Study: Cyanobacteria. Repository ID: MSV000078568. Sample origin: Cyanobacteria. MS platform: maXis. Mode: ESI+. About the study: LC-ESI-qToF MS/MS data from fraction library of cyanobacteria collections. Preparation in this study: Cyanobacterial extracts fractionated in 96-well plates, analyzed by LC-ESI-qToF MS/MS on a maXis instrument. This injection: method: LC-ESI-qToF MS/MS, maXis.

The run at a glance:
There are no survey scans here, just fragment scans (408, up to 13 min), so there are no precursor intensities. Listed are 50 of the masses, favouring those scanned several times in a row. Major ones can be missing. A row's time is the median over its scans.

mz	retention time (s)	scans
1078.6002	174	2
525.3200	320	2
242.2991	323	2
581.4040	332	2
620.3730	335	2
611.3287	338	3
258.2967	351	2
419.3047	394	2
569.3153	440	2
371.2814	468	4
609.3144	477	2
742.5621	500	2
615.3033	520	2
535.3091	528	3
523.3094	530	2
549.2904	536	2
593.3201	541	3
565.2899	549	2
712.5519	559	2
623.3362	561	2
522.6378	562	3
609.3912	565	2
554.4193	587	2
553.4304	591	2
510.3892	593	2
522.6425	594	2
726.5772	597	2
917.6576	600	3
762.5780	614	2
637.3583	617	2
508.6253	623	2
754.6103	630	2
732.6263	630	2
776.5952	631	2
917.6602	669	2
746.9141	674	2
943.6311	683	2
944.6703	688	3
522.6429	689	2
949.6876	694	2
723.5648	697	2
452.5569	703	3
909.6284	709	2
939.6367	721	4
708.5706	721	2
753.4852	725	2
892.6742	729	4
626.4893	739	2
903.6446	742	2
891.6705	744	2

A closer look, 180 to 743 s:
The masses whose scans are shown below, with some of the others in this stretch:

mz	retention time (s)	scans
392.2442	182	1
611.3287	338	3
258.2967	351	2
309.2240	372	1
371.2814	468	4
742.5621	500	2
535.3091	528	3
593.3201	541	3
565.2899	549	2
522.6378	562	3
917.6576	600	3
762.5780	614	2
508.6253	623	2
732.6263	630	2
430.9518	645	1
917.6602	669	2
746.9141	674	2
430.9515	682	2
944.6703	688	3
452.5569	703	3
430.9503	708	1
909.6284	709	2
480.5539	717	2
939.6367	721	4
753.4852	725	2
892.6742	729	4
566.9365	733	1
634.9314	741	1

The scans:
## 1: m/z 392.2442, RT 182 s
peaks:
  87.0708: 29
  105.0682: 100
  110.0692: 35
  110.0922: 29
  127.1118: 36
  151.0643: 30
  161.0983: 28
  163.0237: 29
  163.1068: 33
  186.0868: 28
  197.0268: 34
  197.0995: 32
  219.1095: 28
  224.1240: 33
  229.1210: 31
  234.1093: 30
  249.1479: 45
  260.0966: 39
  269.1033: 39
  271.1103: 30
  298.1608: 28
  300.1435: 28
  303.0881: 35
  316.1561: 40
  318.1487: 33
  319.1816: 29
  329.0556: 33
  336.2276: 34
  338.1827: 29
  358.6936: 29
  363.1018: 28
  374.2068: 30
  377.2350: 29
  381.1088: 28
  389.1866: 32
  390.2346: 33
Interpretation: Best ion formula, uncertain: C22H34NO5+.

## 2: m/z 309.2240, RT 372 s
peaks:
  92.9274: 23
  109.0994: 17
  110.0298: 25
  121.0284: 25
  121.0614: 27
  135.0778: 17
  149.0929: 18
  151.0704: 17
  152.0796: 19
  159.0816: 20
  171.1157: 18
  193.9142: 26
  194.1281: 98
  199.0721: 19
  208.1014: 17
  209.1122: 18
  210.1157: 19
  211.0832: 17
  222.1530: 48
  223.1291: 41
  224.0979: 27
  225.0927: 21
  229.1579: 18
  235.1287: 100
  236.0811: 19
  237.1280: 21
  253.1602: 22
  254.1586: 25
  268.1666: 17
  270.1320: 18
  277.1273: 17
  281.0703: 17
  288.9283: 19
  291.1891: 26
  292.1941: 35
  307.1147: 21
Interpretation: Best ion formula, uncertain: C22H29O+. The call may need more than this one scan. Much of the strong signal is not assigned to this ion.

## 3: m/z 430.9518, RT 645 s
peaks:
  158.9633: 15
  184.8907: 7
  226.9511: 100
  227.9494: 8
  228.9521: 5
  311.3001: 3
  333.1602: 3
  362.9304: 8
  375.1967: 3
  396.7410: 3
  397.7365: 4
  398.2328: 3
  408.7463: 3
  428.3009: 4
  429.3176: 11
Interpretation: Reads as inorganic or metal-containing ion.

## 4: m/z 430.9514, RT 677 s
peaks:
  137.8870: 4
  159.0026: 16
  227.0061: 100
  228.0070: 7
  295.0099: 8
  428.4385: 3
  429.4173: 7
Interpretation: Reads as inorganic or metal-containing ion. This scan alone may not settle the call.

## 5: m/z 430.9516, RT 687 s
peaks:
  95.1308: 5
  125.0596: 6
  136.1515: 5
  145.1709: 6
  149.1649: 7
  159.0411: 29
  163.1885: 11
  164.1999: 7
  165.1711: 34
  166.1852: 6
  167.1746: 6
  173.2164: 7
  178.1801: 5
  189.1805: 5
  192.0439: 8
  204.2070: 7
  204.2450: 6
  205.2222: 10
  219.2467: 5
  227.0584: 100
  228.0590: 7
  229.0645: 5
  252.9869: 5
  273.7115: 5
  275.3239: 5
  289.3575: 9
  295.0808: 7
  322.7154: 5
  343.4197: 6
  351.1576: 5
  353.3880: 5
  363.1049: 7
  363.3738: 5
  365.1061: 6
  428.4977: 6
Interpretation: Reads as inorganic or metal-containing ion. This scan alone may not settle the call.

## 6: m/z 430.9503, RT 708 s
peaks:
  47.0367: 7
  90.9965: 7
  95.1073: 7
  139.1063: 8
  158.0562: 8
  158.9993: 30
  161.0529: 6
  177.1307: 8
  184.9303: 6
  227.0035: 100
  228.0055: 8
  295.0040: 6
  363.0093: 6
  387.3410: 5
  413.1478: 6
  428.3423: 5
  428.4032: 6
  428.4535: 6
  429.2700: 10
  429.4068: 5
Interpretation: Reads as inorganic or metal-containing ion. This scan alone may not settle the call.

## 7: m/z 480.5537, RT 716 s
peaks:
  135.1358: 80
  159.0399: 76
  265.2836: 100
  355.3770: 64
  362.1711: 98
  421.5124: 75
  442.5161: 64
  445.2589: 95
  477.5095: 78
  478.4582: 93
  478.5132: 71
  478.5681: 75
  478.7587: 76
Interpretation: Best ion formula, uncertain: C33H70N+. This scan alone may not settle the call.

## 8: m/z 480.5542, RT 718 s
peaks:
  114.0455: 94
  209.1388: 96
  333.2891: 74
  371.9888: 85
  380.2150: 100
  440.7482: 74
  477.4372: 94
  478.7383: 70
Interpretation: Best ion formula, uncertain: C33H70N+. This scan alone may not settle the call.

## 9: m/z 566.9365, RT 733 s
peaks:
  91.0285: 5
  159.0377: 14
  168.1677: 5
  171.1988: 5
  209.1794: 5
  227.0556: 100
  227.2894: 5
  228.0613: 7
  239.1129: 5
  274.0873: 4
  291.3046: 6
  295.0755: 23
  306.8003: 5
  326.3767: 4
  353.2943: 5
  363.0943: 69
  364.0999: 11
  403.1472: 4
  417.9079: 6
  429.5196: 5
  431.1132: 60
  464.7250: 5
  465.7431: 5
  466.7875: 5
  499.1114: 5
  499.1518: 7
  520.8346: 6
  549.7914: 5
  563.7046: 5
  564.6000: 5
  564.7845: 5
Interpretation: Reads as inorganic or metal-containing ion. This scan alone may not settle the call.

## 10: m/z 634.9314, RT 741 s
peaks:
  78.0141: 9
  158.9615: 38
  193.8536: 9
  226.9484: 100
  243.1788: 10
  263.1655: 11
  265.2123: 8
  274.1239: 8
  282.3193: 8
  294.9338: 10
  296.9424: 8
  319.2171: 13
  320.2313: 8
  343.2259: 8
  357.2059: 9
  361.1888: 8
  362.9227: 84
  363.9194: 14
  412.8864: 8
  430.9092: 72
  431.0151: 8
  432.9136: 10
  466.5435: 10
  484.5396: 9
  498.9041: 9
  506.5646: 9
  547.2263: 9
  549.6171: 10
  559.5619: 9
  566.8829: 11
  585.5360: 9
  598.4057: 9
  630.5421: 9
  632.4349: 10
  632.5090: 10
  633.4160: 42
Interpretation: Reads as inorganic or metal-containing ion. This scan alone may not settle the call.

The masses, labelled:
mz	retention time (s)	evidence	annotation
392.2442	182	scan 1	tentatively C22H34NO5+
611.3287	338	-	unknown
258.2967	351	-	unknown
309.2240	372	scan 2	tentatively C22H29O+ (the spectrum may be mixed)
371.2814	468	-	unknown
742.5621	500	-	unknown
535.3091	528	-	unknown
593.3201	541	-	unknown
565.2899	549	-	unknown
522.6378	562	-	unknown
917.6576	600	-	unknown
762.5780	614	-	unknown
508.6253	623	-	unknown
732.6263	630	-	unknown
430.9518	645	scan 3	probably an inorganic or metal-containing ion
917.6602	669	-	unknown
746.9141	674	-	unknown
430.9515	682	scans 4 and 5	probably an inorganic or metal-containing ion
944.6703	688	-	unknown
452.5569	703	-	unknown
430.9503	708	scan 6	probably an inorganic or metal-containing ion
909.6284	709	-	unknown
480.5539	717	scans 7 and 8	tentatively C33H70N+
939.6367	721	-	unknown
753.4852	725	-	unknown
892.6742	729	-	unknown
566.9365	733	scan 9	probably an inorganic or metal-containing ion
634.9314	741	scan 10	probably an inorganic or metal-containing ion